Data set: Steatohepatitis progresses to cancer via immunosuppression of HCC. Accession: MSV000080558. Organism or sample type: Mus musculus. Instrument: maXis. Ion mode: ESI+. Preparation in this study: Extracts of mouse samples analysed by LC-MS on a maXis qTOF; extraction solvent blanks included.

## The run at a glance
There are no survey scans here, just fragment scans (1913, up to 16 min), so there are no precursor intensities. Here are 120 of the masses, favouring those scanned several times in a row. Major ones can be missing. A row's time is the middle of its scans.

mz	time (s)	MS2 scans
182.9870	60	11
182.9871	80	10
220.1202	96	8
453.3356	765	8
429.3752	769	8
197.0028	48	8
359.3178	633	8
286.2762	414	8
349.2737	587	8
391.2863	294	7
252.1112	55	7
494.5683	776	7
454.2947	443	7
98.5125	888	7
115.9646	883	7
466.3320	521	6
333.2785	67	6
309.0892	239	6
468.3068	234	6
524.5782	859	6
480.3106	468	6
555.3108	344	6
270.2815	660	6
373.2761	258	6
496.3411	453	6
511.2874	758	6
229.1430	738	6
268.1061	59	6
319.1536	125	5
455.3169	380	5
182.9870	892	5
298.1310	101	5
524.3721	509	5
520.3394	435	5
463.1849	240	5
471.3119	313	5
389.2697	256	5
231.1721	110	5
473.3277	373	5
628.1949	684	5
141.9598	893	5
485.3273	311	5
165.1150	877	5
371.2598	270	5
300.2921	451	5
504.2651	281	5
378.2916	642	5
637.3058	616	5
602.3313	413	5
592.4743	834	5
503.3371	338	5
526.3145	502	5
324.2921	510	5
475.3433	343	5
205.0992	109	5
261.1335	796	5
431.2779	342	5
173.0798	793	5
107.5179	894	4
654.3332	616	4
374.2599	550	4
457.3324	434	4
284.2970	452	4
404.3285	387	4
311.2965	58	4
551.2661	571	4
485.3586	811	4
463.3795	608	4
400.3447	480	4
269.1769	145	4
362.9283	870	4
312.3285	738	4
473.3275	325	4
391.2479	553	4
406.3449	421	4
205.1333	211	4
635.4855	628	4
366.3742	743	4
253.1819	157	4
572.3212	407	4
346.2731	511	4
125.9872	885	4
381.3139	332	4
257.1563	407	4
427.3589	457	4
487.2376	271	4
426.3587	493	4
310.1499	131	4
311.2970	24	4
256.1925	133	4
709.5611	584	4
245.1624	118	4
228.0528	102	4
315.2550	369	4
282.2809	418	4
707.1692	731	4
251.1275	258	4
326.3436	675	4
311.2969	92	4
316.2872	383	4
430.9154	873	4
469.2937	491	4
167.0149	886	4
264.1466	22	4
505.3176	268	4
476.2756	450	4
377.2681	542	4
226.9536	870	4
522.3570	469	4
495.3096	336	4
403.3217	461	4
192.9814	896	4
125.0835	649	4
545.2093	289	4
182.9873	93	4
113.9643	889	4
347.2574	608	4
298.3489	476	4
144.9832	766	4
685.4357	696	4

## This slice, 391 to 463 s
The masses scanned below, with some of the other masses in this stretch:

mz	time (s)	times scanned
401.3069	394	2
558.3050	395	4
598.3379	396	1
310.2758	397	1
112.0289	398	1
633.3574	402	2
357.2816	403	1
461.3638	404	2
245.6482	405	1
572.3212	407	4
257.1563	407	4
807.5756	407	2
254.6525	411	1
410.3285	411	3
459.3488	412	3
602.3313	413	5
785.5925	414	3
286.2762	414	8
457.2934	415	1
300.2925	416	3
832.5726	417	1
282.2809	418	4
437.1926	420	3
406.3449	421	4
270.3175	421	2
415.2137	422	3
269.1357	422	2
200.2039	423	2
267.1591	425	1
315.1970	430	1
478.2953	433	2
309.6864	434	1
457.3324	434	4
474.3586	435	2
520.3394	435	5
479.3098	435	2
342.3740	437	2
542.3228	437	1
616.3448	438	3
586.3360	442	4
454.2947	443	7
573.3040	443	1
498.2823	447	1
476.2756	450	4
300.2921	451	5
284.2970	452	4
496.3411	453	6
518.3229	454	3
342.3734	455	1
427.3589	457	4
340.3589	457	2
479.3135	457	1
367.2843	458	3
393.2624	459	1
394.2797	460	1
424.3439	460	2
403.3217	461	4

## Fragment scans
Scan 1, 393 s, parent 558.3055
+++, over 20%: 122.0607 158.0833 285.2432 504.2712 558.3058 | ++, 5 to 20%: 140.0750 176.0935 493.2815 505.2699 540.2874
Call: Neutral losses: 3 H2O to 504.2712.

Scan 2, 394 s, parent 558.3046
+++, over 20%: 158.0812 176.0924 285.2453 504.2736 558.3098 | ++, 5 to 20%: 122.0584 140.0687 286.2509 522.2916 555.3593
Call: Neutral losses: 3 H2O to 504.2736.

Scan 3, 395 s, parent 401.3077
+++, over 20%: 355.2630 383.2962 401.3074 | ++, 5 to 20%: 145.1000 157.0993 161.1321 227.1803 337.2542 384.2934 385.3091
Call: Neutral losses: H2O to 383.2962, C2H6O to 355.2630. Fragment formulas: 383.2962 C26H39O2+, 355.2630 C24H35O2+, 337.2542 C24H33O+. Best ion formula, uncertain: C26H41O3+. Confidence 0.61.

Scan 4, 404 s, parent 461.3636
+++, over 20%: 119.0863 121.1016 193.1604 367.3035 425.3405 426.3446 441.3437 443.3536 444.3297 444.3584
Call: Fragment formulas: 443.3536 C29H47O3+, 425.3405 C29H45O2+, 121.1016 C9H13+, 119.0863 C9H11+. Composition C29H49O4+; not identified further. Confidence 0.93.

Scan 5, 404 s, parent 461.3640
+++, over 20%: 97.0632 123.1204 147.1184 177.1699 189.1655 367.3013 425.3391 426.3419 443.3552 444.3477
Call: Neutral losses: H2O to 443.3552, 2 H2O to 425.3391. Fragment formulas: 443.3552 C29H47O3+, 425.3391 C29H45O2+, 367.3013 C26H39O+, 147.1184 C11H15+. Best ion formula, uncertain: C29H49O4+. Confidence 0.81.

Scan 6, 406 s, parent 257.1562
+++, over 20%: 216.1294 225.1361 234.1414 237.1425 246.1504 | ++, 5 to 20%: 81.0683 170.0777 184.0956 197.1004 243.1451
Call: No annotation.

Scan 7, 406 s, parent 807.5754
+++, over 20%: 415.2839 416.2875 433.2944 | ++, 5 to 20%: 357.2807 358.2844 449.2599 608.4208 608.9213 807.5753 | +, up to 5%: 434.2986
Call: Composition C48H80NaO8+; not identified further. Confidence 1.00. Class: Steroids and steroid derivatives.

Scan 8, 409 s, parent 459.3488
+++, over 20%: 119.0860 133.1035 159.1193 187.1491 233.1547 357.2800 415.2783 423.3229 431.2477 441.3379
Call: Neutral losses: H2O to 441.3379. Fragment formulas: 441.3379 C29H45O3+, 233.1547 C15H21O2+, 187.1491 C14H19+. Best ion formula, uncertain: C29H47O4+. Confidence 0.83.
Possible structures for C29H46O4 [M+H]+ (probability): 22% Platanic acid, CC(=O)C1CCC2(C(=O)O)CCC3(C)C(CCC4C5(C)CCC(O)C(C)(C)C5CCC43C)C12; 78% something else

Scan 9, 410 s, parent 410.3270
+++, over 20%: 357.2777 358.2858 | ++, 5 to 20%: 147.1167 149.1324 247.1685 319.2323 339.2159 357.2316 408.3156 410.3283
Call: Assigned ions: 357.2777 C24H37O2+, 149.1324 C11H17+, 147.1167 C11H15+. Composition C24H44NO4+; not identified further. Confidence 0.99. Class: Steroids and steroid derivatives.
Possible structures for C24H40O4 [M+NH4]+ (probability): 4% ChenoDeoxyCholic acid, CC(CCC(=O)O)C1CCC2C3C(O)CC4CC(O)CCC4(C)C3CCC12C; 3% Hyodeoxycholic acid, CC(CCC(=O)O)C1CCC2C3CC(O)C4CC(O)CCC4(C)C3CCC12C; 3% Deoxycholic acid, CC(CCC(=O)O)C1CCC2C3CCC4CC(O)CCC4(C)C3CC(O)C12C; 90% something else

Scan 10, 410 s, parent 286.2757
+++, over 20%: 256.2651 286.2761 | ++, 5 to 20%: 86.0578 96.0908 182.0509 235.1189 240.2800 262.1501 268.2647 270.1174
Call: Neutral losses: H2O to 268.2647, CH2O to 256.2651. Peaks explained: 268.2647 C17H34NO+, 256.2651 C16H34NO+. Best ion formula, uncertain: C17H36NO2+.

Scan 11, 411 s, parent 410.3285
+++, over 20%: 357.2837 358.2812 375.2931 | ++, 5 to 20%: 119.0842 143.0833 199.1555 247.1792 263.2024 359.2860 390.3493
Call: Neutral losses: H2O + NH3 to 375.2931.

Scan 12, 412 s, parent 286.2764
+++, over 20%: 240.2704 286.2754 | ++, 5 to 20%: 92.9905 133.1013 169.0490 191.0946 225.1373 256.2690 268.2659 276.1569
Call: Neutral losses: H2O to 268.2659, CH2O2 to 240.2704. Composition C17H36NO2+; not identified further. This scan alone may not settle the call.

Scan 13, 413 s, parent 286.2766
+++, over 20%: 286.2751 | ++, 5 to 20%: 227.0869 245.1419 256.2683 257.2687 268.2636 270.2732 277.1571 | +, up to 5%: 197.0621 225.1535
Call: Best ion formula, uncertain: C17H36NO2+. This scan alone may not settle the call.

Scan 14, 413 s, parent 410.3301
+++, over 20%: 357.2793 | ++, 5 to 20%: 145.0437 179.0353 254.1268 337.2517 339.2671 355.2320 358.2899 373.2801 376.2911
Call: Composition C24H44NO4+; not identified further. This scan alone may not settle the call. Confidence 0.95.
Possible structures for C24H40O4 [M+NH4]+ (probability): 9% Hyodeoxycholic acid, CC(CCC(=O)O)C1CCC2C3CC(O)C4CC(O)CCC4(C)C3CCC12C; 3% ChenoDeoxyCholic acid, CC(CCC(=O)O)C1CCC2C3C(O)CC4CC(O)CCC4(C)C3CCC12C; 3% Isodeoxycholic acid, CC(CCC(=O)O)C1CCC2C3C(O)CC4CCCCC4(C)C3CC(O)C12C; 85% something else

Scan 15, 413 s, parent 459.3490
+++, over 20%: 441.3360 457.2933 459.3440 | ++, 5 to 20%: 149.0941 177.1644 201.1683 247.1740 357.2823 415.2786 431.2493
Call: Neutral losses: H2O to 441.3360. Best ion formula, uncertain: C29H47O4+. This scan alone may not settle the call. Much of the strong signal is not assigned to this ion.

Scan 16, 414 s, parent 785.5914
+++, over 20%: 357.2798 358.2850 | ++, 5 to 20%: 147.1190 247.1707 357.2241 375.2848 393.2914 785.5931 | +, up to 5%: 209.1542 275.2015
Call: Peaks explained: 357.2798 C24H37O2+, 275.2015 C18H27O2+, 247.1707 C16H23O2+, 209.1542 C13H21O2+. Composition C48H81O8+; not identified further. Confidence 1.00. Class: Steroids and steroid derivatives.

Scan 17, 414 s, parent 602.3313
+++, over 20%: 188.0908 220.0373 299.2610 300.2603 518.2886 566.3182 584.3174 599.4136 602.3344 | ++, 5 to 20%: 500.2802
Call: Neutral losses: H2O to 584.3174.

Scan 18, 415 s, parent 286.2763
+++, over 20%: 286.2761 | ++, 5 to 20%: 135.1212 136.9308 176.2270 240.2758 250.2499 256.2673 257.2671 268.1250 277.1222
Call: Neutral losses: CH2O to 256.2673. Composition C17H36NO2+; not identified further. This scan alone may not settle the call.

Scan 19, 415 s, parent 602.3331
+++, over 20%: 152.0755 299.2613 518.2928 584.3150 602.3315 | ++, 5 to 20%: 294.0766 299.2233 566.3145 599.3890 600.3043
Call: Neutral losses: 2 H2O to 566.3145.

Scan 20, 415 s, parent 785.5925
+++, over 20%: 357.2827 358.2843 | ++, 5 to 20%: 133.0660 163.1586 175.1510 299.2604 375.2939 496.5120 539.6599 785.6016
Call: Peaks explained: 299.2604 C18H35O3+, 133.0660 C9H9O+. Composition C48H81O8+; not identified further. Much of the strong signal is not assigned to this ion.

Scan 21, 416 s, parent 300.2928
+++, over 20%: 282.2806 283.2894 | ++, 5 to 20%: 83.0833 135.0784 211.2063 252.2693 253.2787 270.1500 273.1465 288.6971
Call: Neutral losses: H2O to 282.2806. Likely formula C18H37NO2 ([M+H]+, ion C18H38NO2+). This scan alone may not settle the call. Confidence 0.70.

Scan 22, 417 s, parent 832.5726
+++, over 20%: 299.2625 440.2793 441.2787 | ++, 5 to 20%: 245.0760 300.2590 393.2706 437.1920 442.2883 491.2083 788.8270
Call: Not annotated.

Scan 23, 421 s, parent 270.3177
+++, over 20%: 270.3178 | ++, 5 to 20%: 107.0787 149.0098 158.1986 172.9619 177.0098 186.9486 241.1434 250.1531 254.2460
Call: Best ion formula, uncertain: C18H40N+. Possibly formed in the source.

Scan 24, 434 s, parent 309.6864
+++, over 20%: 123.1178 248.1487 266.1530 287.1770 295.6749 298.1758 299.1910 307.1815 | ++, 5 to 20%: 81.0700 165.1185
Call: Low-mass fragments fit 81.0700 C6H9+.

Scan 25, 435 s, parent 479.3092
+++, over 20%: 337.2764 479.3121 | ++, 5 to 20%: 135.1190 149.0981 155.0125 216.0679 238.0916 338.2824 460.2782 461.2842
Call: Best ion formula, uncertain: C29H44NaO4+. Another ion of the same compound would help confirm this.

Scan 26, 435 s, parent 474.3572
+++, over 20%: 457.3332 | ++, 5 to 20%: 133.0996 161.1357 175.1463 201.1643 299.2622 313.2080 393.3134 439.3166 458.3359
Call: Neutral losses: NH3 to 457.3332, H2O + NH3 to 439.3166. Assigned product ions: 457.3332 C29H45O4+, 175.1463 C13H19+. Best ion formula, uncertain: C29H48NO4+. Confidence 0.83.

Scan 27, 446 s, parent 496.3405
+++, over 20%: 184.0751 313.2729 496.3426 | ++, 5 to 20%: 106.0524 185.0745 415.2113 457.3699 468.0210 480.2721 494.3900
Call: lysophosphatidylcholine; LPC 16:0; C24H50NO7P; [M+H]+. The spectrum gives chain length, not branching or attachment site.

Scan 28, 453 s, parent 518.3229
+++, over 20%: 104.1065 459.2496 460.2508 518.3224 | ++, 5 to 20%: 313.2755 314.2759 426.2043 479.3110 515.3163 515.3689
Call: Appears at about the same time as scan 27, and together they fit one molecule, C24H50NO7P, as [M+H]+ there and [M+Na]+ here. Neutral losses: C3H9N to 459.2496. A weak lead: LPC 16:0, C24H50NO7P, [M+Na]+. Confidence 0.69.

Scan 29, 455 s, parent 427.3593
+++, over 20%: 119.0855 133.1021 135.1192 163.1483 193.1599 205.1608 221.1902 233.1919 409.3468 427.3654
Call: Neutral losses: H2O to 409.3468. Low-mass fragments fit 163.1483 C12H19+.

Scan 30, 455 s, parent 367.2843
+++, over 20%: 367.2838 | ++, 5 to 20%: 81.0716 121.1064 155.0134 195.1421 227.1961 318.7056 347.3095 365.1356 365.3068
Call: Composition C20H40NaO4+; not identified further. Another ion of the same compound would help confirm this.

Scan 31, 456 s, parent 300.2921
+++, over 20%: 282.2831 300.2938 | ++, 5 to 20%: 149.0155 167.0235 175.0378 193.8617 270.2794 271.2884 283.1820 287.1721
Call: Neutral losses: H2O to 282.2831, CH2O to 270.2794.

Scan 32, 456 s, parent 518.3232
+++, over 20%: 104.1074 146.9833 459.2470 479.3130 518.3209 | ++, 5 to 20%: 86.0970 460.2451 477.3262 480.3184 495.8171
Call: Comes out with scan 27, and together they fit one molecule, C24H50NO7P, as [M+H]+ there and [M+Na]+ here. Neutral losses: C3H9N to 459.2470. Fragment formulas: 460.2451 C20H40NNaO7P+, 459.2470 C21H41NaO7P+, 104.1074 C5H14NO+, 86.0970 C5H12N+. Likely the lipid LPC 16:0 (C24H50NO7P, [M+Na]+). Confidence 0.75.

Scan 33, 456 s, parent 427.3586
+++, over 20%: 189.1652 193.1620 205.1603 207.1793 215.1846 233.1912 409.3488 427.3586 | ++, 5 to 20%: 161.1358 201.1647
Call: Neutral losses: H2O to 409.3488. Assigned product ions: 409.3488 C29H45O+, 233.1912 C16H25O+, 205.1603 C14H21O+, 201.1647 C15H21+, 189.1652 C14H21+. Best ion formula, uncertain: C29H47O2+.

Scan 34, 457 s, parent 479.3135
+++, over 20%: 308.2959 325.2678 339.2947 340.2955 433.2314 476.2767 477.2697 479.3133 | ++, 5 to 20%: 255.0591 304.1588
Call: Best ion formula, uncertain: C24H48O7P+. Another ion of the same compound would help confirm this. Much of the strong signal is not assigned to this ion.

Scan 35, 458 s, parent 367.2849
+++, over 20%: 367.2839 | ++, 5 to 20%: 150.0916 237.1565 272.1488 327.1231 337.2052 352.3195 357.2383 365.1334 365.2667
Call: Best ion formula, uncertain: C22H39O4+. Another ion of the same compound would help confirm this.

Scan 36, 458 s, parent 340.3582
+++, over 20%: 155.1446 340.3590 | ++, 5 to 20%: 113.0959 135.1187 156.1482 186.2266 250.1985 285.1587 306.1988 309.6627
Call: Composition C22H46NO+; not identified further. This scan alone may not settle the call.

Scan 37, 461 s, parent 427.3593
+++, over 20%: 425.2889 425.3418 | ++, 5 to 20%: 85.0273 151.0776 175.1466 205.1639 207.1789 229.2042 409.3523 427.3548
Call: Composition C29H47O2+; not identified further. This scan alone may not settle the call.

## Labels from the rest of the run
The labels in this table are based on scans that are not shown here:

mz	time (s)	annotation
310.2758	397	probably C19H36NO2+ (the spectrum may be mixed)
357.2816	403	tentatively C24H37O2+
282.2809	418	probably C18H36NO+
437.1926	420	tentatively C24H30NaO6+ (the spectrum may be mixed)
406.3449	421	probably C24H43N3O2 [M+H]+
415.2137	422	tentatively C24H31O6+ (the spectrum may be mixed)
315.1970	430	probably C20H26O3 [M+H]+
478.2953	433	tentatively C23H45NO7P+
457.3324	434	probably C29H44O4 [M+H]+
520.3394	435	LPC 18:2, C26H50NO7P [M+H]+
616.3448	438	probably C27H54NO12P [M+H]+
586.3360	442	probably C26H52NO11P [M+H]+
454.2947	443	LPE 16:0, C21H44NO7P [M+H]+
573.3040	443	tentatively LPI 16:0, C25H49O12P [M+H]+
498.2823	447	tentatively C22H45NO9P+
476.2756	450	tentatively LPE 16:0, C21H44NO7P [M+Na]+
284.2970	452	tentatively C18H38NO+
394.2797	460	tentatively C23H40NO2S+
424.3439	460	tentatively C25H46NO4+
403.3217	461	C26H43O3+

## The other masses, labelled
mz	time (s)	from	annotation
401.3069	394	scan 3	tentatively C26H41O3+
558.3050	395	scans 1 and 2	unknown
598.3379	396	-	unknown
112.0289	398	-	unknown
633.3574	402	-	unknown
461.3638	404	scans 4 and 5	C29H49O4+
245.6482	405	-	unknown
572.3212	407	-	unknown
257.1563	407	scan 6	unknown
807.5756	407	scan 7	C48H80NaO8+
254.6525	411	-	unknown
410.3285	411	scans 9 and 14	C24H44NO4+
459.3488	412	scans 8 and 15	tentatively C29H47O4+
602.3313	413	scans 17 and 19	unknown
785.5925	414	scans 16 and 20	C48H81O8+
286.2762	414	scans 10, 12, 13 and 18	tentatively C17H36NO2+
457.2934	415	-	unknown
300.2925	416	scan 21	probably C18H37NO2 [M+H]+
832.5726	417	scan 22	unknown
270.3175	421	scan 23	tentatively C18H40N+
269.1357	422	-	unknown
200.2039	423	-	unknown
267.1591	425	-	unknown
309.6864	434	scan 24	unknown
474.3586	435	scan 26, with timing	probably [M+NH4]+ of the molecule that gives 457.3324 (C29H44O4)
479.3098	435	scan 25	tentatively C29H44NaO4+
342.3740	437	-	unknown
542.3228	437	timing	probably [M+Na]+ of the molecule that gives 520.3394 (LPC 18:2)
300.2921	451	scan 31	unknown
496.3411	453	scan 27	LPC 16:0, C24H50NO7P [M+H]+
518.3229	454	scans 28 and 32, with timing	probably [M+Na]+ of the molecule that gives 496.3411 (LPC 16:0)
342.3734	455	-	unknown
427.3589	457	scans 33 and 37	tentatively C29H47O2+
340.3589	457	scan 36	probably C22H46NO+
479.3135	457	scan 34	tentatively C24H48O7P+ (the spectrum may be mixed)
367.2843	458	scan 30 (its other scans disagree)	probably C20H40NaO4+
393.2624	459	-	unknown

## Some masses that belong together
- At 434 s, 2 masses probably come from one molecule, C29H44O4: 457.3324 [M+H]+ and 474.3586 [M+NH4]+.
- At 435 s, 2 masses probably come from one molecule, LPC 18:2 (C26H50NO7P): 520.3394 [M+H]+ and 542.3228 [M+Na]+.
- At 453 s, 2 masses probably come from one molecule, LPC 16:0 (C24H50NO7P): 496.3411 [M+H]+ and 518.3229 [M+Na]+.